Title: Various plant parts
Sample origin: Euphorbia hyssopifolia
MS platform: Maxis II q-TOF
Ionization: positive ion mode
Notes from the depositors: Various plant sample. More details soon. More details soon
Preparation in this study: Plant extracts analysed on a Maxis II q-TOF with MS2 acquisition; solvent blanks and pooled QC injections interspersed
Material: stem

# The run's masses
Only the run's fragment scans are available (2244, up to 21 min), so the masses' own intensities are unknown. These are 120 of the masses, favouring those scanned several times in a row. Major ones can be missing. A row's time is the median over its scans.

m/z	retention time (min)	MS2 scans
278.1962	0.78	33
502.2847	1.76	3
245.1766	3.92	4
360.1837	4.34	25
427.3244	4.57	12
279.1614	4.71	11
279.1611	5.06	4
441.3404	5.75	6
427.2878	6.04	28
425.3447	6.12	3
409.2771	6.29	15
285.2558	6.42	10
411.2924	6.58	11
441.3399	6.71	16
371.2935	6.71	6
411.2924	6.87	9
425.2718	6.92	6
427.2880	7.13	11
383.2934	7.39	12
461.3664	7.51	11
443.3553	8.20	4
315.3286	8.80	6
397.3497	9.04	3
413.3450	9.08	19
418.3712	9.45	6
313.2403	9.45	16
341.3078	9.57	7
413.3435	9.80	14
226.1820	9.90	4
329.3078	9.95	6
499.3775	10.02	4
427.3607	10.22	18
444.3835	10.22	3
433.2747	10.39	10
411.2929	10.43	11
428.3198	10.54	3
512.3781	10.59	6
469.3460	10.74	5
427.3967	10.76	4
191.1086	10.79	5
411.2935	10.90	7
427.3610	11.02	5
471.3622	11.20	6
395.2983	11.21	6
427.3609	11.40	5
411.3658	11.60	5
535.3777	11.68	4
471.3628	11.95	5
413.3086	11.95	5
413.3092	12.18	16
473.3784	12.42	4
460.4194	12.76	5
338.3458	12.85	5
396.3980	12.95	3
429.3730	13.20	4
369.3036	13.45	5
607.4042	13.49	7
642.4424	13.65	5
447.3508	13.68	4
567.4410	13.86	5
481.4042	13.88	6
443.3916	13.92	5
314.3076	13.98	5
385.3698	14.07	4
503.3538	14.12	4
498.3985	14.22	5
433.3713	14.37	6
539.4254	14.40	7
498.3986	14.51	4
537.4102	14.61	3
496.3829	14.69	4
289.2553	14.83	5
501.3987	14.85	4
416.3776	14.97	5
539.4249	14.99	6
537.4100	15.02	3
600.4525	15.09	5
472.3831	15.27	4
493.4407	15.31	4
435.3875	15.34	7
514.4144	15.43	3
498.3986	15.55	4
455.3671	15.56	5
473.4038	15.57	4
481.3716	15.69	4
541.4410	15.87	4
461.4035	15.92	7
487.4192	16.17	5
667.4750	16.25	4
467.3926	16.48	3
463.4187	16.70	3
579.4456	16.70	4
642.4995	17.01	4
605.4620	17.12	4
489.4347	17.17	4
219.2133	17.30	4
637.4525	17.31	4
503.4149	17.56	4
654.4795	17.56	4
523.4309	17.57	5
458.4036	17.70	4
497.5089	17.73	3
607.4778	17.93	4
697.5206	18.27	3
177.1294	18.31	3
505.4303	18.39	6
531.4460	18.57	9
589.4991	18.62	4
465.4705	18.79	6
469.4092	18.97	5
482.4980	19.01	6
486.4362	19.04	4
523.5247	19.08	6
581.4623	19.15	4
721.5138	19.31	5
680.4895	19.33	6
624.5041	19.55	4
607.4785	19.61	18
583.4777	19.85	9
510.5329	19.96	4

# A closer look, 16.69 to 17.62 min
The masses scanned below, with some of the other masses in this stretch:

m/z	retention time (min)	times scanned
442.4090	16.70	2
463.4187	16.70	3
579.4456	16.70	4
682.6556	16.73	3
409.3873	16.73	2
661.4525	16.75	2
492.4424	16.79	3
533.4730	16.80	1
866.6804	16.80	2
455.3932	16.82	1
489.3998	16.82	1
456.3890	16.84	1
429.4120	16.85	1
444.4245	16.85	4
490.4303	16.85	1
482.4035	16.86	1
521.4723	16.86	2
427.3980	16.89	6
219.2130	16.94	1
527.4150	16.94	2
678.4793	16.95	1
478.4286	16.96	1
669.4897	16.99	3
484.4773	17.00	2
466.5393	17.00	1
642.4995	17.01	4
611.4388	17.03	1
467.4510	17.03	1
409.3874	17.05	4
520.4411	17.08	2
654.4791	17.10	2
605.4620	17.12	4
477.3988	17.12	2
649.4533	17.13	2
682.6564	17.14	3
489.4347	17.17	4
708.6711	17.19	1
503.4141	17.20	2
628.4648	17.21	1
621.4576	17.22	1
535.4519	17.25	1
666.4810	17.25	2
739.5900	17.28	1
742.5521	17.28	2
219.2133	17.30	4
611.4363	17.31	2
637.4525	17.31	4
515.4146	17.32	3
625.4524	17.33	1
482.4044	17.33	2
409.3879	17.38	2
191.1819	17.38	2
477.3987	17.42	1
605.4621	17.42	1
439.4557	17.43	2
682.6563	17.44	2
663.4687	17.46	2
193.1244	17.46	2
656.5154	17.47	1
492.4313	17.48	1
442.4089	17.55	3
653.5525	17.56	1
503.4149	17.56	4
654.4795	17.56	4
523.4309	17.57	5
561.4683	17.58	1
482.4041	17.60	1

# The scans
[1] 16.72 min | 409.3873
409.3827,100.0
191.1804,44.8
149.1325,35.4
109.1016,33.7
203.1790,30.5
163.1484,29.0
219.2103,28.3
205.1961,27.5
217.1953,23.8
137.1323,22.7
Assigned ions: 203.1790 C15H23+, 191.1804 C14H23+, 163.1484 C12H19+, 109.1016 C8H13+. The ion is C30H49+. Estimated probability 1.00.

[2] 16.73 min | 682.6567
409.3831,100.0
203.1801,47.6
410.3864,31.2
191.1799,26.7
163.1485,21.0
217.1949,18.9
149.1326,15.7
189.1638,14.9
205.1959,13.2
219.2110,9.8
Assigned ions: 409.3831 C30H49+, 217.1949 C16H25+, 203.1801 C15H23+, 191.1799 C14H23+, 189.1638 C14H21+, 163.1485 C12H19+. C46H84NO2+; most likely C46H80O2 as [M+NH4]+. No structure assigned. Estimated probability 0.91.

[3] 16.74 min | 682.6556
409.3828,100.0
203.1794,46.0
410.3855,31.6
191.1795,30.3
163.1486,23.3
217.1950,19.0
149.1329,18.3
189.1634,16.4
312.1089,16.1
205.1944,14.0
Fragment formulas: 409.3828 C30H49+, 217.1950 C16H25+, 203.1794 C15H23+, 191.1795 C14H23+, 189.1634 C14H21+, 163.1486 C12H19+. C46H84NO2+; most likely C46H80O2 as [M+NH4]+. No structure assigned. Estimated probability 0.91.

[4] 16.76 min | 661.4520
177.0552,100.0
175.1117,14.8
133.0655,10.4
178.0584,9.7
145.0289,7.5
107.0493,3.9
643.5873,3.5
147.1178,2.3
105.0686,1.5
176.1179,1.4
Fragment formulas: 177.0552 C10H9O3+, 175.1117 C12H15O+, 133.0655 C9H9O+. Ion formula probably C42H61O6+. Estimated probability 0.81.

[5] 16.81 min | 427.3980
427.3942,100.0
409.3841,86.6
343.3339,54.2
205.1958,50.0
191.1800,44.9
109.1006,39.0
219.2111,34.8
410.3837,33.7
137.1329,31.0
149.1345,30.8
Assigned product ions: 409.3841 C30H49+, 205.1958 C15H25+. C30H51O+; most likely C30H50O as [M+H]+. No structure assigned. Estimated probability 0.92. Likely class: Prenol lipids.

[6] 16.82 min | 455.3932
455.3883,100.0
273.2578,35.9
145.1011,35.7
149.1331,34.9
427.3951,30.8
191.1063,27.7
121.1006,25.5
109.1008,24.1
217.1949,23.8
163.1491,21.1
Fragment formulas: 427.3951 C30H51O+, 273.2578 C20H33+, 145.1011 C11H13+. The ion is C31H51O2+. Estimated probability 0.99. Likely class: Prenol lipids.

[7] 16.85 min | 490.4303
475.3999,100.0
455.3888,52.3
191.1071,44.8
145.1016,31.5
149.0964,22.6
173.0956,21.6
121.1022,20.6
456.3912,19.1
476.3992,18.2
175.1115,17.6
Neutral losses: H2O + NH3 to 455.3888. C31H56NO3+; most likely C31H52O3 as [M+NH4]+. No structure assigned. A better scan would help confirm this. Estimated probability 0.90.

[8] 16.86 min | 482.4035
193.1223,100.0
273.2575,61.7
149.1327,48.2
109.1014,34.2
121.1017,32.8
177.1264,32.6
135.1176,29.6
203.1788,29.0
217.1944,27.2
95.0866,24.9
Fragment formulas: 273.2575 C20H33+, 193.1223 C12H17O2+. C32H52NO2+; most likely C32H48O2 as [M+NH4]+. No structure assigned. Estimated probability 0.80.

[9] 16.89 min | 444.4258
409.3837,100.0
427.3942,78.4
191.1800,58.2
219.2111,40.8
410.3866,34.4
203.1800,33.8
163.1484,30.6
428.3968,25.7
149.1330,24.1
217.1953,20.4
Fragment formulas: 427.3942 C30H51O+, 409.3837 C30H49+, 191.1800 C14H23+. The ion is C30H54NO+. Estimated probability 1.00.

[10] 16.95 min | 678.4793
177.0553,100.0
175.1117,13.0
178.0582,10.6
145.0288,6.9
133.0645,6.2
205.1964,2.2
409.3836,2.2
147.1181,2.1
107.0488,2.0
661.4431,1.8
Fragment formulas: 177.0553 C10H9O3+, 175.1117 C12H15O+, 145.0288 C9H5O2+, 133.0645 C9H9O+. C42H64NO6+; most likely C42H60O6 as [M+NH4]+. No structure assigned. Estimated probability 0.98.

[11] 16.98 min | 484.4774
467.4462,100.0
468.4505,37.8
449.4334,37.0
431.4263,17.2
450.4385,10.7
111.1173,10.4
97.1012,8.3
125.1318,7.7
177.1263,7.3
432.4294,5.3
Assigned ions: 467.4462 C30H59O3+, 431.4263 C30H55O+, 111.1173 C8H15+. C30H62NO3+; most likely C30H58O3 as [M+NH4]+. No structure assigned. Estimated probability 0.97.

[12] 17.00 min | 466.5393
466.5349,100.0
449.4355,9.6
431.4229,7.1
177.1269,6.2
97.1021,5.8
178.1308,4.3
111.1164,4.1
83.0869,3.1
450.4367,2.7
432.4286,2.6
Assigned ions: 111.1164 C8H15+, 97.1021 C7H13+. Ion formula probably C32H68N+.

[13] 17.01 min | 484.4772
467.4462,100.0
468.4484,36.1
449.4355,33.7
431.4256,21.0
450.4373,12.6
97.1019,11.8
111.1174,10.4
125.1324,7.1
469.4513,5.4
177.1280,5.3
Fragments: 467.4462 C30H59O3+, 449.4355 C30H57O2+, 431.4256 C30H55O+, 125.1324 C9H17+, 111.1174 C8H15+, 97.1019 C7H13+. C30H62NO3+; most likely C30H58O3 as [M+NH4]+. No structure assigned. Estimated probability 0.98.

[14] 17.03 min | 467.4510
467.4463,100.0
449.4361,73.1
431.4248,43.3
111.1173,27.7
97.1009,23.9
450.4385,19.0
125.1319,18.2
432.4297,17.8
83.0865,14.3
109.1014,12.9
Elutes with scan 11, and the two masses fit one molecule, C30H58O3, as [M+NH4]+ there and [M+H]+ here. That would make the ion C30H59O3+.

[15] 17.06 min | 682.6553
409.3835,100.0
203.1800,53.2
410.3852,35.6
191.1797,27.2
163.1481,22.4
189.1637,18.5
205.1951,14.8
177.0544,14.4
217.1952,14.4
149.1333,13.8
Fragments: 409.3835 C30H49+, 203.1800 C15H23+, 191.1797 C14H23+, 163.1481 C12H19+. C46H84NO2+; most likely C46H80O2 as [M+NH4]+. No structure assigned. Estimated probability 0.91.

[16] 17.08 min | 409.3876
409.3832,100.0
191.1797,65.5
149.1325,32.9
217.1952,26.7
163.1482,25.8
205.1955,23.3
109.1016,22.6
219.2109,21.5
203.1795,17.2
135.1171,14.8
Fragments: 217.1952 C16H25+, 205.1955 C15H25+, 191.1797 C14H23+, 163.1482 C12H19+. The ion is C30H49+. Estimated probability 1.00.
Candidates, with the chance of each:
  beta-amyrin, CC1(C)CCC2(C)CCC3(C)C(=CCC4C5(C)CCC(O)C(C)(C)C5CCC43C)C2C1 as [M+H-H2O]+, p=0.07
  Dammarenediol II, CC(C)=CCCC(C)(O)C1CCC2(C)C1CCC1C3(C)CCC(O)C(C)(C)C3CCC12C as [M+H-2H2O]+, p=0.06
  not listed, p=0.87

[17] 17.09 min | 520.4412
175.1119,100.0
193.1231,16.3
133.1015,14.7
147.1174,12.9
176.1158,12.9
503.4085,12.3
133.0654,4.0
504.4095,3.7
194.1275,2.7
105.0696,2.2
Fragments: 503.4085 C32H55O4+, 193.1231 C12H17O2+, 175.1119 C12H15O+, 133.1015 C10H13+. Ion formula probably C32H58NO4+. Estimated probability 0.81.

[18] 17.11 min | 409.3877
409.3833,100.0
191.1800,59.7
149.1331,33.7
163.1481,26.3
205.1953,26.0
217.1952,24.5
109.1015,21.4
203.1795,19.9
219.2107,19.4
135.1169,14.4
Assigned product ions: 217.1952 C16H25+, 205.1953 C15H25+, 191.1800 C14H23+, 163.1481 C12H19+. The ion is C30H49+. Estimated probability 1.00.
Candidates, with the chance of each:
  beta-amyrin, CC1(C)CCC2(C)CCC3(C)C(=CCC4C5(C)CCC(O)C(C)(C)C5CCC43C)C2C1 as [M+H-H2O]+, p=0.07
  Dammarenediol II, CC(C)=CCCC(C)(O)C1CCC2(C)C1CCC1C3(C)CCC(O)C(C)(C)C3CCC12C as [M+H-2H2O]+, p=0.06
  not listed, p=0.87

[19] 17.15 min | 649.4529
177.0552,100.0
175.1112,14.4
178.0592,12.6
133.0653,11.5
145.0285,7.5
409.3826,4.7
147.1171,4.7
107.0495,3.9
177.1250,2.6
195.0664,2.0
Fragment formulas: 177.0552 C10H9O3+, 175.1112 C12H15O+. C41H61O6+; most likely C41H60O6 as [M+H]+. No structure assigned. Estimated probability 0.71.

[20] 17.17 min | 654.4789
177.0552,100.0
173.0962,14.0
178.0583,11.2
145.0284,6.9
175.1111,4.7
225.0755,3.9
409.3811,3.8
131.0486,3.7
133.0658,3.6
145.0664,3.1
Fragments: 177.0552 C10H9O3+, 175.1111 C12H15O+, 173.0962 C12H13O+, 145.0284 C9H5O2+. C40H64NO6+; most likely C40H60O6 as [M+NH4]+. No structure assigned. Estimated probability 0.81.

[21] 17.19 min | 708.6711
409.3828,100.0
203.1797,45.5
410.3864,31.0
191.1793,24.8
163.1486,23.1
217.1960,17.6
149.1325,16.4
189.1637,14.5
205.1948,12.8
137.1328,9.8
Assigned product ions: 409.3828 C30H49+, 217.1960 C16H25+, 203.1797 C15H23+, 191.1793 C14H23+, 189.1637 C14H21+, 163.1486 C12H19+. C48H86NO2+; most likely C48H82O2 as [M+NH4]+. No structure assigned. Estimated probability 0.98.

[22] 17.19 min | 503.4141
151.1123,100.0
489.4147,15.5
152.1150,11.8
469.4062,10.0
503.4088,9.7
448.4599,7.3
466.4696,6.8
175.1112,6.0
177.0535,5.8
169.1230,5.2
Ion formula probably C32H55O4+. Another ion of the same compound would help confirm this. Estimated probability 0.55.

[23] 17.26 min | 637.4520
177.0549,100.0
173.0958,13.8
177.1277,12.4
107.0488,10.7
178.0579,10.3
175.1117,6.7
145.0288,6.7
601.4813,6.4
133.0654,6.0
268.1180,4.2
Peaks explained: 177.1277 C12H17O+, 177.0549 C10H9O3+, 173.0958 C12H13O+. Ion formula probably C40H61O6+. Estimated probability 0.71.

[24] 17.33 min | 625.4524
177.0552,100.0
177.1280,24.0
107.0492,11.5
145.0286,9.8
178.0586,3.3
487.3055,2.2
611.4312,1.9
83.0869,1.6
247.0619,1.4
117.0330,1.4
Ion formula probably C39H61O6+. Estimated probability 0.74.

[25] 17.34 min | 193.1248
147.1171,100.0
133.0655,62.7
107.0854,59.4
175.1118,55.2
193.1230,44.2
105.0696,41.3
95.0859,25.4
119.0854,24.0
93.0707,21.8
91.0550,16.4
Assigned ions: 133.0655 C9H9O+, 107.0854 C8H11+. The ion is C12H17O2+. Estimated probability 1.00.

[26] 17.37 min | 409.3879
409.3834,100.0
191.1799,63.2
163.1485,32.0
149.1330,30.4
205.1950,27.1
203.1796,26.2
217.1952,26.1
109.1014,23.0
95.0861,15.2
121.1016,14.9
Assigned product ions: 191.1799 C14H23+, 163.1485 C12H19+. The ion is C30H49+. Estimated probability 1.00.
Candidates, with the chance of each:
  beta-amyrin, CC1(C)CCC2(C)CCC3(C)C(=CCC4C5(C)CCC(O)C(C)(C)C5CCC43C)C2C1 as [M+H-H2O]+, p=0.07
  Dammarenediol II, CC(C)=CCCC(C)(O)C1CCC2(C)C1CCC1C3(C)CCC(O)C(C)(C)C3CCC12C as [M+H-2H2O]+, p=0.06
  not listed, p=0.87

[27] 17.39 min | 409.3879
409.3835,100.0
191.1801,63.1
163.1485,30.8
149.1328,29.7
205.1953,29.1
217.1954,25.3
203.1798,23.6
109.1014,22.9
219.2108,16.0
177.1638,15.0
Assigned ions: 191.1801 C14H23+, 163.1485 C12H19+. The ion is C30H49+. Estimated probability 1.00.
Candidates, with the chance of each:
  beta-amyrin, CC1(C)CCC2(C)CCC3(C)C(=CCC4C5(C)CCC(O)C(C)(C)C5CCC43C)C2C1 as [M+H-H2O]+, p=0.07
  Dammarenediol II, CC(C)=CCCC(C)(O)C1CCC2(C)C1CCC1C3(C)CCC(O)C(C)(C)C3CCC12C as [M+H-2H2O]+, p=0.06
  not listed, p=0.87

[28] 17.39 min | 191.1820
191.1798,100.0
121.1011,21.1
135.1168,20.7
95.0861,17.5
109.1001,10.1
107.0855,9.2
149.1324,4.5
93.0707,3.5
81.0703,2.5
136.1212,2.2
Fragments: 135.1168 C10H15+, 95.0861 C7H11+. The ion is C14H23+. Estimated probability 1.00.

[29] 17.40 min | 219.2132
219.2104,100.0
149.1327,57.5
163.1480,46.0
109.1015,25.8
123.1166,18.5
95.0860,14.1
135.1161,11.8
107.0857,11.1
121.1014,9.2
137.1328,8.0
The ion is C16H27+. Estimated probability 1.00.

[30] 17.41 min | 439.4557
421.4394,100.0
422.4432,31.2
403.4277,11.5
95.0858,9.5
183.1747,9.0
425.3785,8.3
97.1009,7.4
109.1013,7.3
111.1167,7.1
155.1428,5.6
Fragment formulas: 421.4394 C29H57O+, 183.1747 C12H23O+, 111.1167 C8H15+, 109.1013 C8H13+, 97.1009 C7H13+, 95.0858 C7H11+. C29H59O2+; most likely C29H58O2 as [M+H]+. No structure assigned. Estimated probability 0.98. Likely class: Fatty Acyls.

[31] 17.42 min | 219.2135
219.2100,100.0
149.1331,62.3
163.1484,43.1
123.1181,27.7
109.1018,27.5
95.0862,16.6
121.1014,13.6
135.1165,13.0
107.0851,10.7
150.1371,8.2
Fragments: 163.1484 C12H19+, 135.1165 C10H15+, 109.1018 C8H13+, 107.0851 C8H11+, 95.0862 C7H11+. The ion is C16H27+. Estimated probability 1.00.

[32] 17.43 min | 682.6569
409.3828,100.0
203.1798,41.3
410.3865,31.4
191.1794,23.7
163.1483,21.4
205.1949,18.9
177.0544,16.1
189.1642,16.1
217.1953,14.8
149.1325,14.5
Fragments: 409.3828 C30H49+, 203.1798 C15H23+. C46H84NO2+; most likely C46H80O2 as [M+NH4]+. No structure assigned. Estimated probability 0.92.

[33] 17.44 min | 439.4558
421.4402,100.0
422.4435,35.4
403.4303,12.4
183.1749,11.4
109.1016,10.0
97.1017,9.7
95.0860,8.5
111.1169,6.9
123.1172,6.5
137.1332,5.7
Fragment formulas: 421.4402 C29H57O+, 403.4303 C29H55+, 183.1749 C12H23O+, 109.1016 C8H13+, 97.1017 C7H13+, 95.0860 C7H11+. C29H59O2+; most likely C29H58O2 as [M+H]+. No structure assigned. Estimated probability 0.97. Likely class: Fatty Acyls.

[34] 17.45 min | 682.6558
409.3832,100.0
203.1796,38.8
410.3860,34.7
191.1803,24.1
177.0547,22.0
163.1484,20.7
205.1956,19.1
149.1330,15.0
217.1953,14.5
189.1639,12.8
Fragment formulas: 409.3832 C30H49+, 203.1796 C15H23+. C46H84NO2+; most likely C46H80O2 as [M+NH4]+. No structure assigned. Estimated probability 0.92.

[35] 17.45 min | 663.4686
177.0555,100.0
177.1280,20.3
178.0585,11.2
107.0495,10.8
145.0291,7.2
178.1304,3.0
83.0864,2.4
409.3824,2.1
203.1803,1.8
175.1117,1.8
Assigned ions: 177.1280 C12H17O+, 177.0555 C10H9O3+, 145.0291 C9H5O2+, 107.0495 C7H7O+. The ion is C42H63O6+. Estimated probability 0.95.

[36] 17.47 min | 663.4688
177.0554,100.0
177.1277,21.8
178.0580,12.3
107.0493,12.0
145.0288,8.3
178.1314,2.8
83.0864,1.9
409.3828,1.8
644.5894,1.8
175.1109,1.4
Peaks explained: 177.1277 C12H17O+, 177.0554 C10H9O3+. The ion is C42H63O6+. Estimated probability 0.95.

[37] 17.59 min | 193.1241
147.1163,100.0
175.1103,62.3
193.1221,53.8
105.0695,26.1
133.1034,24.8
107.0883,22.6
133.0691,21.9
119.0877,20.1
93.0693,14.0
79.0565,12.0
Ion formula probably C12H17O2+. This spectrum alone may not be enough to confirm it.

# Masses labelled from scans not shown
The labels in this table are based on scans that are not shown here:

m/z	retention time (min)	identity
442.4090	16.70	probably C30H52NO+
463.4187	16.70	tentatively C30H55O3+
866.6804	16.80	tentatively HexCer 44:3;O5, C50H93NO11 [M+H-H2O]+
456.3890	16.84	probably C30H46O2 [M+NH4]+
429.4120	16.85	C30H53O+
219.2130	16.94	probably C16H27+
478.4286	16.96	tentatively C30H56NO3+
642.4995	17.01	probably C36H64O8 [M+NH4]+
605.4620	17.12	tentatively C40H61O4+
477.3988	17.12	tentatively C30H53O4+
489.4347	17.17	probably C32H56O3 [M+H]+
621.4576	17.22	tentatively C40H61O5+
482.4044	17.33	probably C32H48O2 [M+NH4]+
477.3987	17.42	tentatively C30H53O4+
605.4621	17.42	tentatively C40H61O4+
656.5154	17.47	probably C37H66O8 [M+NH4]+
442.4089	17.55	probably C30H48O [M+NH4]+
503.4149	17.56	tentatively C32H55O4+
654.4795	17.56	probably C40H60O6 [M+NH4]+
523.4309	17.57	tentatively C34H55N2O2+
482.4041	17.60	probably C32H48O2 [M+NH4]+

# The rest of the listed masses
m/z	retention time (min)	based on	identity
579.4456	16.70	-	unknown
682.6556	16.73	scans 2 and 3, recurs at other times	probably C46H80O2 [M+NH4]+ (perhaps background, or a peak's tail)
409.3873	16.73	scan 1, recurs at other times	C30H49+ (perhaps background, or a peak's tail)
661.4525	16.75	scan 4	tentatively C42H61O6+
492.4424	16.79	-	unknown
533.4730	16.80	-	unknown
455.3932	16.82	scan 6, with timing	probably [M+H-H2O]+ of the molecule that gives 490.4303 (C31H52O3)
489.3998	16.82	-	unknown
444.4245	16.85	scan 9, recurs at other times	C30H54NO+ (perhaps background, or a peak's tail)
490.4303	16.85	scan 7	probably C31H52O3 [M+NH4]+
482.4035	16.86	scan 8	probably C32H48O2 [M+NH4]+
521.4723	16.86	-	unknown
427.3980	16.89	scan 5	probably C30H50O [M+H]+
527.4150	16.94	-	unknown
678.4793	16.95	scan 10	probably C42H60O6 [M+NH4]+
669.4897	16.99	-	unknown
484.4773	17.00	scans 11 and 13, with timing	probably [M+NH4]+ of the molecule that gives 467.4510 (C30H58O3)
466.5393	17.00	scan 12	tentatively C32H68N+
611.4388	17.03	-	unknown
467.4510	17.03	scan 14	probably C30H58O3 [M+H]+
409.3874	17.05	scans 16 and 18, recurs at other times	C30H49+ (perhaps background, or a peak's tail)
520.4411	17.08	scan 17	tentatively C32H58NO4+
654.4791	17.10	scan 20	probably C40H60O6 [M+NH4]+
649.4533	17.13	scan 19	probably C41H60O6 [M+H]+
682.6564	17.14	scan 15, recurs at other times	probably C46H80O2 [M+NH4]+ (perhaps background, or a peak's tail)
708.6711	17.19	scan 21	probably C48H82O2 [M+NH4]+
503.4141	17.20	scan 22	tentatively C32H55O4+
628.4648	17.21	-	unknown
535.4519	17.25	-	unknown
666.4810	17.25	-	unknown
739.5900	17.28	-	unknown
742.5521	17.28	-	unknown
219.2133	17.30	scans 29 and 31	C16H27+
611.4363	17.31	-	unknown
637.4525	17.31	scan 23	tentatively C40H61O6+
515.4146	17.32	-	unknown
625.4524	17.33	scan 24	tentatively C39H61O6+
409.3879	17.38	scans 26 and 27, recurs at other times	C30H49+ (perhaps background, or a peak's tail)
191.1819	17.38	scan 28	C14H23+
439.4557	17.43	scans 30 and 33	probably C29H58O2 [M+H]+
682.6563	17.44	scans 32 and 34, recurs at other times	probably C46H80O2 [M+NH4]+ (perhaps background, or a peak's tail)
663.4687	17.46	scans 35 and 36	C42H63O6+
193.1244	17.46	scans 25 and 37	C12H17O2+
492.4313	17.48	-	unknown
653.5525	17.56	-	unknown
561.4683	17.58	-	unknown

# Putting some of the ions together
- At 16.85 min, 2 masses probably come from one molecule, C31H52O3: 490.4303 [M+NH4]+ and 455.3932 [M+H-H2O]+.
- At 17.03 min, 2 masses probably come from one molecule, C30H58O3: 467.4510 [M+H]+ and 484.4773 [M+NH4]+.